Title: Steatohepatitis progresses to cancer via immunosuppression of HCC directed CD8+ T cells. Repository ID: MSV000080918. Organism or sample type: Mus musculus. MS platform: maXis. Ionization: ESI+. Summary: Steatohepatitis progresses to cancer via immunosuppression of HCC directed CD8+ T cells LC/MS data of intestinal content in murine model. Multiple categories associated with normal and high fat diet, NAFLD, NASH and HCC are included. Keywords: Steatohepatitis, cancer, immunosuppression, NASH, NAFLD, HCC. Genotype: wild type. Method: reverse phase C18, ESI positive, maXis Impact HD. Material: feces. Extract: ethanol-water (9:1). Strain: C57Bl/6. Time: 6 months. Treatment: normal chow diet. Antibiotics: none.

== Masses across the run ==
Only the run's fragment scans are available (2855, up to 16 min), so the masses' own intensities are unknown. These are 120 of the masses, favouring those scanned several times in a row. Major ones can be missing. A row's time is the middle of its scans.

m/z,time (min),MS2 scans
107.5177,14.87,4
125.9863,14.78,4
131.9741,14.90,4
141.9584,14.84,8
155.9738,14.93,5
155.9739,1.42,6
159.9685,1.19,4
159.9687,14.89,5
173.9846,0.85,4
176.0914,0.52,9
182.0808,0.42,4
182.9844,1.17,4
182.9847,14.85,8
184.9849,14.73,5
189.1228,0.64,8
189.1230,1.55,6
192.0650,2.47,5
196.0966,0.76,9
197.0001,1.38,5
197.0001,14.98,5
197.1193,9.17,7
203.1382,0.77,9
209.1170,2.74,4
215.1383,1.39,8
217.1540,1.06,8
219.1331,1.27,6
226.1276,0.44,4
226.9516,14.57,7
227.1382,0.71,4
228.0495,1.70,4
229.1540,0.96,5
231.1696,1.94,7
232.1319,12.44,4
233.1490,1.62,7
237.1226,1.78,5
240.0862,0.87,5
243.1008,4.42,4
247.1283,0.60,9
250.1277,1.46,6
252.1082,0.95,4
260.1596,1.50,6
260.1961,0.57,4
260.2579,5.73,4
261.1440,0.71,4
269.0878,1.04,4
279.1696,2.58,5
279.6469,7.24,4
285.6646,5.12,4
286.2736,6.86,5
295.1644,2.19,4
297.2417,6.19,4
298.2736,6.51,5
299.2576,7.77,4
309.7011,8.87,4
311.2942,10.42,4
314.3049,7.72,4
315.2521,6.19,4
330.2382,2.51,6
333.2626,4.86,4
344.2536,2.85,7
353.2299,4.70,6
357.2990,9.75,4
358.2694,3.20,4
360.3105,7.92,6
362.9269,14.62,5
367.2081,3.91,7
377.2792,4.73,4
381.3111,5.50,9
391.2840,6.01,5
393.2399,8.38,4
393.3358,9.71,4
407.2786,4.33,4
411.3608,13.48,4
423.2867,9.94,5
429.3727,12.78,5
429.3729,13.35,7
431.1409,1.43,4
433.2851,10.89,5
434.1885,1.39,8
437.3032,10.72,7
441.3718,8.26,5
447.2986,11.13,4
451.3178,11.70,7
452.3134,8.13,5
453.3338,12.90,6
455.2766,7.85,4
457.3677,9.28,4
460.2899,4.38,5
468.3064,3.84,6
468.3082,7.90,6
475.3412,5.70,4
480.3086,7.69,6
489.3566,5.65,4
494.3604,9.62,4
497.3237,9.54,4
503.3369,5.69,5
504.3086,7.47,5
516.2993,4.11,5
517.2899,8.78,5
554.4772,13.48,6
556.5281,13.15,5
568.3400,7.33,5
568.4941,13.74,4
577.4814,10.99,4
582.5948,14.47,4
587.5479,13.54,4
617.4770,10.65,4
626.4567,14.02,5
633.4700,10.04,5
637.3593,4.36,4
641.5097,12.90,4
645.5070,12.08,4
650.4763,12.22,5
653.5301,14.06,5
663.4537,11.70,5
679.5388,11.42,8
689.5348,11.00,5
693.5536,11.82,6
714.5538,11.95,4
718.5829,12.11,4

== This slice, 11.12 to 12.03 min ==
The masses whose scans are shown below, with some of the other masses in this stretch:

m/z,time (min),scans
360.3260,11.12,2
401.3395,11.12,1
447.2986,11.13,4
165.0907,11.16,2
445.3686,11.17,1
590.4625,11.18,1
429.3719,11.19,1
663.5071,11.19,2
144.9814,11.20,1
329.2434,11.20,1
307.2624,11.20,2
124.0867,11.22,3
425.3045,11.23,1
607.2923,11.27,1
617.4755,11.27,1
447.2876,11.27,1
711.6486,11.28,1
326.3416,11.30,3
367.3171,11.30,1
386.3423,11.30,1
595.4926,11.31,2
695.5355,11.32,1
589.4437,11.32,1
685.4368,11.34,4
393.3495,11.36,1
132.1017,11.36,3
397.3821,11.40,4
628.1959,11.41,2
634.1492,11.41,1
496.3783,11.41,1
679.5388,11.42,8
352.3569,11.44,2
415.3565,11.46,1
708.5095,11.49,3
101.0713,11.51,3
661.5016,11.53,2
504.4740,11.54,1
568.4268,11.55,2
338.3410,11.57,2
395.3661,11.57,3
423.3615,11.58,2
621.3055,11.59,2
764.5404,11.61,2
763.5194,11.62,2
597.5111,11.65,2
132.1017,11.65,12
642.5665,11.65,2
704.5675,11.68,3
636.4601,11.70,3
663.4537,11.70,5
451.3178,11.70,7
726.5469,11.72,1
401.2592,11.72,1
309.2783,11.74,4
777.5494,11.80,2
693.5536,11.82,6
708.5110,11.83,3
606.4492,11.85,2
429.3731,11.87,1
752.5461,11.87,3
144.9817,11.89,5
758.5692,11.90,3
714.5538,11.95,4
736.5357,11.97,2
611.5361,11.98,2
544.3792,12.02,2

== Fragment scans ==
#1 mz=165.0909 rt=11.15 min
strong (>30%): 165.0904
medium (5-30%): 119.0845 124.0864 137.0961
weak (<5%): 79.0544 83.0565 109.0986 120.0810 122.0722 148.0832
Losses from the precursor: CO to 137.0961. Fragments with one fitting formula: 124.0864 C6H10N3+, 120.0810 C8H10N+, 79.0544 C6H7+. Commonly read as 120.0810 (phenylalanine immonium), though other structures fit.

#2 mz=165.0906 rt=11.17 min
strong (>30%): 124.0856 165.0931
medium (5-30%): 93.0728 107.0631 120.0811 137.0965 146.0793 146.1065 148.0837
Losses from the precursor: CO to 137.0965. Fragments with one fitting formula: 137.0965 C9H13O+, 120.0811 C8H10N+. Commonly read as 120.0811 (phenylalanine immonium), though other structures fit.

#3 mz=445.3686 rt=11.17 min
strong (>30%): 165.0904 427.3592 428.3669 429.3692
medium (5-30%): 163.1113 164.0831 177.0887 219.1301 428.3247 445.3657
Composition C29H49O3+; not identified further. A better scan would help confirm this. (p = 0.91).
Peaks:
- 163.1113 C11H15O+
- 164.0831 C10H12O2+•
- 165.0904 C10H13O2+
- 427.3592 C29H47O2+ (loss of H2O)
- 428.3669 C29H48O2+•
- 445.3657 C29H49O3+ precursor

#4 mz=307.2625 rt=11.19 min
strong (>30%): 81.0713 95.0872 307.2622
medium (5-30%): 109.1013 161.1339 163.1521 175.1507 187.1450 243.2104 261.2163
Composition C20H35O2+; not identified further.

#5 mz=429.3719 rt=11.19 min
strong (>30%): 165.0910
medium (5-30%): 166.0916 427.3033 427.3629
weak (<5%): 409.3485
Best ion formula, uncertain: C29H49O2+. (p = 0.75).
Peaks:
- 165.0910 C10H13O2+

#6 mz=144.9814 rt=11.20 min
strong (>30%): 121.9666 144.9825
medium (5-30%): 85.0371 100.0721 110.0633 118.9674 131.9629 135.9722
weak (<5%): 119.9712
Likely inorganic or metal-containing ion. (p = 0.80)

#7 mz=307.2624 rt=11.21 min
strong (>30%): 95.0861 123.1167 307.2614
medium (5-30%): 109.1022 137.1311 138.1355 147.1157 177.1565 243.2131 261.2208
Composition C20H35O2+; not identified further.

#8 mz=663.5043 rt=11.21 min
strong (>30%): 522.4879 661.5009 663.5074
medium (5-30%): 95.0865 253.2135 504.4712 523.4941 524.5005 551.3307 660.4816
Losses from the precursor: C2H8NO4P to 522.4879. Fragments with one fitting formula: 95.0865 C7H11+.

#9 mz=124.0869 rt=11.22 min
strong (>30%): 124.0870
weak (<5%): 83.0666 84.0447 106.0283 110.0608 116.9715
Best ion formula, uncertain: C6H10N3+. A better scan would help confirm this.

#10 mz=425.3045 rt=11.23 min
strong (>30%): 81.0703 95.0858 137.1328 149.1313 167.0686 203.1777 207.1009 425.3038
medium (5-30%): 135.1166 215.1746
Ion C28H41O3+, likely [M+H]+ of C28H40O3; structure open.

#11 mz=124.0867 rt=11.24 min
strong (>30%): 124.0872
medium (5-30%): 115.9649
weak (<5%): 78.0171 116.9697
Best ion formula, uncertain: C6H10N3+.

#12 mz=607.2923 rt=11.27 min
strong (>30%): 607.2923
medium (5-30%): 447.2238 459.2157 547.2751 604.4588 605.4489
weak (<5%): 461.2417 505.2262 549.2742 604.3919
Losses from the precursor: C2H4O2 to 547.2751.

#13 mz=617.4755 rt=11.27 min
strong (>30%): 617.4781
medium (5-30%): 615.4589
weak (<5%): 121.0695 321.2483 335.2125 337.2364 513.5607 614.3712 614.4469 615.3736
Best ion formula, uncertain: C36H66NaO6+. Another ion of the same compound would help confirm this.

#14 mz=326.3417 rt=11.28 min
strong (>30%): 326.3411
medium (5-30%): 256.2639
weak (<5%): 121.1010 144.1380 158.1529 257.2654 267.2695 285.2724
Ion C21H44NO+, likely [M+H]+ of C21H43NO; structure open. (p = 0.97). Likely class: Fatty Acyls.
Structure candidates for C21H43NO [M+H]+, most likely first:
- amylamine-C16:0, CCCCCCCCCCCCCCCC(=O)NCCCCC (16%)
- N-(3-methylbutyl)hexadecanamide, CCCCCCCCCCCCCCCC(=O)NCCC(C)C (10%)
- CCCCCCCCCCCCCCCC(=O)NCC(C)CC (in silico) (6%)
- none of these (68%)
Peaks:
- 121.1010 C9H13+
- 144.1380 C8H18NO+ (loss of C13H26)
- 158.1529 C9H20NO+ (loss of C12H24)
- 256.2639 C16H34NO+ (loss of C5H10)
- 267.2695 C18H35O+ (loss of C3H9N)
- 326.3411 C21H44NO+ precursor

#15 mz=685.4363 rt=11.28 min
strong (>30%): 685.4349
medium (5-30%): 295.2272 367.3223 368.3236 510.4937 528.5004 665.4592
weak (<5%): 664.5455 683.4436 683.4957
Best ion formula, uncertain: C42H63NaO4P+. Another ion of the same compound would help confirm this.

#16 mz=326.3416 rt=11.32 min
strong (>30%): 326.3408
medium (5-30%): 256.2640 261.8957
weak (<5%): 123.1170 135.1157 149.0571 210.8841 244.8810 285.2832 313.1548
Composition C21H44NO+; not identified further. A better scan would help confirm this.

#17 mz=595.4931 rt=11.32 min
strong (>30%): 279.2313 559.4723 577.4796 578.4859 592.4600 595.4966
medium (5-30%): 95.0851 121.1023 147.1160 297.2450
Best ion formula, uncertain: C36H67O6+.

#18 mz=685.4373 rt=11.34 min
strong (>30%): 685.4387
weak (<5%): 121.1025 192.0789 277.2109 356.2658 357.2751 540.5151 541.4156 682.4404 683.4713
Best ion formula, uncertain: C42H63NaO4P+. Another ion of the same compound would help confirm this.

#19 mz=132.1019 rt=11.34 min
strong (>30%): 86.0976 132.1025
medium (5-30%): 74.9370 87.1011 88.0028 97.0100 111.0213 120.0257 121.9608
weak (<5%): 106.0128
Composition C6H14NO2+; not identified further. A better scan would help confirm this.

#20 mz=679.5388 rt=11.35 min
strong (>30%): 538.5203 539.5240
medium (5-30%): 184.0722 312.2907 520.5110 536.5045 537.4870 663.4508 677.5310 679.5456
Best ion formula, uncertain: C36H76N2O7P+. (p = 0.61).
Peaks:
- 184.0722 C5H15NO4P+
- 312.2907 C19H38NO2+
- 520.5110 C34H66NO2+
- 536.5045 C34H66NO3+
- 538.5203 C34H68NO3+ (loss of C2H8NO4P)
- 679.5456 C36H76N2O7P+ precursor

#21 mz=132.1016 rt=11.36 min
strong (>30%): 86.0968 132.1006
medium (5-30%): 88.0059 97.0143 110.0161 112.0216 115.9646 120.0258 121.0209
[M+H]+ of C6H13NO2; a weak lead is Leucine, CC(C)CC(N)C(=O)O or something close to it. (p = 0.52). Likely class: Carboxylic acids and derivatives.
Peaks:
- 86.0968 C5H12N+ (loss of CH2O2)
- 132.1006 C6H14NO2+ precursor

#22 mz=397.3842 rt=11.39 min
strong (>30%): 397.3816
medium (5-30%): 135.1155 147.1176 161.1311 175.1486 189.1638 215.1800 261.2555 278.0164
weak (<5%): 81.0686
Best ion formula, uncertain: C29H49+. A better scan would help confirm this.

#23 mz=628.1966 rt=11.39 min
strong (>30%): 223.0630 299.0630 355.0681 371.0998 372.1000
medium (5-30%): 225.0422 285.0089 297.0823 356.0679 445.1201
Likely siloxane background ion. (p = 0.95)

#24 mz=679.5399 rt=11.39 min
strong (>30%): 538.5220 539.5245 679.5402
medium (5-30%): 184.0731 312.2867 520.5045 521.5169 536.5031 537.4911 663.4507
Best ion formula, uncertain: C36H76N2O7P+. (p = 0.61).
Peaks:
- 184.0731 C5H15NO4P+
- 536.5031 C34H66NO3+
- 679.5402 C36H76N2O7P+ precursor

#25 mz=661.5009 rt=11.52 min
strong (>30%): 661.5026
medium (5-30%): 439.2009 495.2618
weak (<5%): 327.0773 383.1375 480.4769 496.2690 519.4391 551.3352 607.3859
Unknown.

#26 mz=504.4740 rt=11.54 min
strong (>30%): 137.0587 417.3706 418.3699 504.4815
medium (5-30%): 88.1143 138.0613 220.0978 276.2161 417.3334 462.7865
Candidate ion formulas, none certain: C33H62NO2+ 0.36.

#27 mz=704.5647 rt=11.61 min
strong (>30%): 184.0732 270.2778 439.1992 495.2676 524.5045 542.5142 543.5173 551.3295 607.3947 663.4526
Losses from the precursor: C6H10O5 to 542.5142, C6H12O6 to 524.5045.

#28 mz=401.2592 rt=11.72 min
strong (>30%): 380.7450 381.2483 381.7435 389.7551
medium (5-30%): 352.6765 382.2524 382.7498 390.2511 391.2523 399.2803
No annotation.

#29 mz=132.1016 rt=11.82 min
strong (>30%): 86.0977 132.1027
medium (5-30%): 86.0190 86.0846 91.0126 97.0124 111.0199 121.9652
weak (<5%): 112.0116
Composition C6H14NO2+; not identified further. A better scan would help confirm this.

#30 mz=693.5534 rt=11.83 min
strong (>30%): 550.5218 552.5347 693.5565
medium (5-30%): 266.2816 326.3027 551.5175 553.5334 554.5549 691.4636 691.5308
A weak lead: PE-Cer 35:0;O3, C37H77N2O7P, [M+H]+. (p = 0.91).
Peaks:
- 550.5218 C35H68NO3+
- 552.5347 C35H70NO3+ (loss of C2H8NO4P)
- 693.5565 C37H78N2O7P+ precursor

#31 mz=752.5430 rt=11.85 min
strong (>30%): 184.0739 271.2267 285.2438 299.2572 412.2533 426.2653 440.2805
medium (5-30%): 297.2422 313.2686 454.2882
Best ion formula, uncertain: C39H79NO10P+. (p = 0.58).
Peaks:
- 184.0739 C5H15NO4P+
- 271.2267 C16H31O3+
- 285.2438 C17H33O3+
- 297.2422 C18H33O3+
- 299.2572 C18H35O3+

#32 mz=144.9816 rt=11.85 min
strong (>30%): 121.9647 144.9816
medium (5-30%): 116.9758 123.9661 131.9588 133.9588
Likely inorganic or metal-containing ion. (p = 0.65)

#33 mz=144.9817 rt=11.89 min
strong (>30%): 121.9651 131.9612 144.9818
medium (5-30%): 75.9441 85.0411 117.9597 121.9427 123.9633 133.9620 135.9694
Likely inorganic or metal-containing ion. (p = 0.80)

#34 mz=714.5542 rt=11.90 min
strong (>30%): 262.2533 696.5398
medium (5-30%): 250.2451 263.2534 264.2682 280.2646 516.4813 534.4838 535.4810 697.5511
A weak lead: HexCer 34:2;O3, C40H75NO9, [M+H]+. A better scan would help confirm this. (p = 0.66).
Peaks:
- 262.2533 C18H32N+
- 264.2682 C18H34N+
- 280.2646 C18H34NO+
- 696.5398 C40H74NO8+ (loss of H2O)
- 697.5511 C40H75NO8+•

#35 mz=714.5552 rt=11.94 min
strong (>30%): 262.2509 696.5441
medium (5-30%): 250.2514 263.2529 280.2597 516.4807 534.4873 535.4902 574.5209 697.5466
Composition C40H76NO9+; not identified further.

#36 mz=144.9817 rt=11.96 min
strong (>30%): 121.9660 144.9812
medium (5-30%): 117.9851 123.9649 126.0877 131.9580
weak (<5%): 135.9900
Likely inorganic or metal-containing ion. (p = 0.80)

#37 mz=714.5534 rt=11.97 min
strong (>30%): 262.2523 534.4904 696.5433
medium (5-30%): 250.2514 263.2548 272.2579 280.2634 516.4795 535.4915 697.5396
A weak lead: HexCer 34:2;O3, C40H75NO9, [M+H]+. (p = 0.51).
Peaks:
- 250.2514 C17H32N+
- 262.2523 C18H32N+
- 272.2579 C16H34NO2+
- 280.2634 C18H34NO+
- 516.4795 C34H62NO2+ (loss of C6H14O7)
- 534.4904 C34H64NO3+ (loss of C6H12O6)
- 696.5433 C40H74NO8+ (loss of H2O)

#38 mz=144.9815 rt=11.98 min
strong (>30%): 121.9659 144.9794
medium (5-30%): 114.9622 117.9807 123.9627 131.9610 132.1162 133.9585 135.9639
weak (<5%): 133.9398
Likely inorganic or metal-containing ion. (p = 0.80)

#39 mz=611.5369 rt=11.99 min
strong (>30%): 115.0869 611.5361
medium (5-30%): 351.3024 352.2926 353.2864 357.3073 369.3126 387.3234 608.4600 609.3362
Composition C36H71N2O5+; not identified further. A better scan would help confirm this.

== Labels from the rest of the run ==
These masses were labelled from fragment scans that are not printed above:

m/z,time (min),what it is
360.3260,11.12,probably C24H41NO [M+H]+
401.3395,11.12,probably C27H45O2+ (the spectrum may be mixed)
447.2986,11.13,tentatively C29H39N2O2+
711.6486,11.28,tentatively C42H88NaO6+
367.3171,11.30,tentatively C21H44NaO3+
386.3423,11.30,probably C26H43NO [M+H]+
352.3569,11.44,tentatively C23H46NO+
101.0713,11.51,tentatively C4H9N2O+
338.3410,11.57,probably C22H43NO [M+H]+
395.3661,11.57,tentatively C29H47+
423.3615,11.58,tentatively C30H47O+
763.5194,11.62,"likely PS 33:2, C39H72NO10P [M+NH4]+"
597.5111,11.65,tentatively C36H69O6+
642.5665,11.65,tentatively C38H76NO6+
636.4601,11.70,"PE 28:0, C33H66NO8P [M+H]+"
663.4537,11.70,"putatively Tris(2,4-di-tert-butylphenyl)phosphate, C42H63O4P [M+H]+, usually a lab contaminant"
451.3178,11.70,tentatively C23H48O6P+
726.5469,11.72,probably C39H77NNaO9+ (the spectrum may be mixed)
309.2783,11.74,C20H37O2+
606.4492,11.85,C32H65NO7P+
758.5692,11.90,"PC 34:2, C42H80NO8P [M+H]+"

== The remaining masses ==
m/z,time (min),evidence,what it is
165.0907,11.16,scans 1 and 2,unlabelled
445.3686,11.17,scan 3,probably C29H49O3+
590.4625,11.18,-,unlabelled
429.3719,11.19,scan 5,tentatively C29H49O2+
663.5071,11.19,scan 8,unlabelled
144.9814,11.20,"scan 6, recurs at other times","probably an inorganic or metal-containing ion (perhaps background, or a peak's tail)"
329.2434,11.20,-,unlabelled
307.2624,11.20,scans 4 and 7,probably C20H35O2+
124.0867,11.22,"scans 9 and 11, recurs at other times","tentatively C6H10N3+ (perhaps background, or a peak's tail)"
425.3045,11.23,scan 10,probably C28H40O3 [M+H]+
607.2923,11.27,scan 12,unlabelled
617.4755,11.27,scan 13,tentatively C36H66NaO6+
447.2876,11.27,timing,probably [M+Na]+ of the molecule that gives 425.3045 (C28H40O3)
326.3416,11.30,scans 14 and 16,probably C21H43NO [M+H]+
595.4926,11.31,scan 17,tentatively C36H67O6+
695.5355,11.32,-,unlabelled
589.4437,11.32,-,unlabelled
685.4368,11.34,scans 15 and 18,tentatively C42H63NaO4P+
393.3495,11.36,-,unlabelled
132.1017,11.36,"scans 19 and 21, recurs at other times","tentatively Leucine or an isomer, C6H13NO2 [M+H]+ (perhaps background, or a peak's tail)"
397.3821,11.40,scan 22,tentatively C29H49+
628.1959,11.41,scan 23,probably a siloxane background ion
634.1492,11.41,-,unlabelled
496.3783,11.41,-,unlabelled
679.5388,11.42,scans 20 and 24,tentatively C36H76N2O7P+
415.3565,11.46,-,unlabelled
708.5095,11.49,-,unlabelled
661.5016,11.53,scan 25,unlabelled
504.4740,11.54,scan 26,unlabelled
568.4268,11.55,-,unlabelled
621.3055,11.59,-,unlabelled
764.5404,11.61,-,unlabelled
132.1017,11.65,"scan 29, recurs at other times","probably C6H14NO2+ (perhaps background, or a peak's tail)"
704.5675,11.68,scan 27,unlabelled
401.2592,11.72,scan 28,unlabelled
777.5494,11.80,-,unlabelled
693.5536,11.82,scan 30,"tentatively PE-Cer 35:0;O3, C37H77N2O7P [M+H]+"
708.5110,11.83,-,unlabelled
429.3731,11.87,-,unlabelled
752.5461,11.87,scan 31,tentatively C39H79NO10P+
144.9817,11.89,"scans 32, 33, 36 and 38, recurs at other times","probably an inorganic or metal-containing ion (perhaps background, or a peak's tail)"
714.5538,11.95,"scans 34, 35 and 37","tentatively HexCer 34:2;O3, C40H75NO9 [M+H]+"
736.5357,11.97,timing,probably [M+Na]+ of the molecule that gives 714.5538 (tentatively HexCer 34:2;O3)
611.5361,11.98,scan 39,probably C36H71N2O5+
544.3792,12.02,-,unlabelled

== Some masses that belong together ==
- At 11.23 min, 2 masses probably come from one molecule, C28H40O3: 425.3045 [M+H]+ and 447.2876 [M+Na]+.
- At 11.95 min, 2 masses probably come from one molecule, tentatively HexCer 34:2;O3 (C40H75NO9): 714.5538 [M+H]+ and 736.5357 [M+Na]+.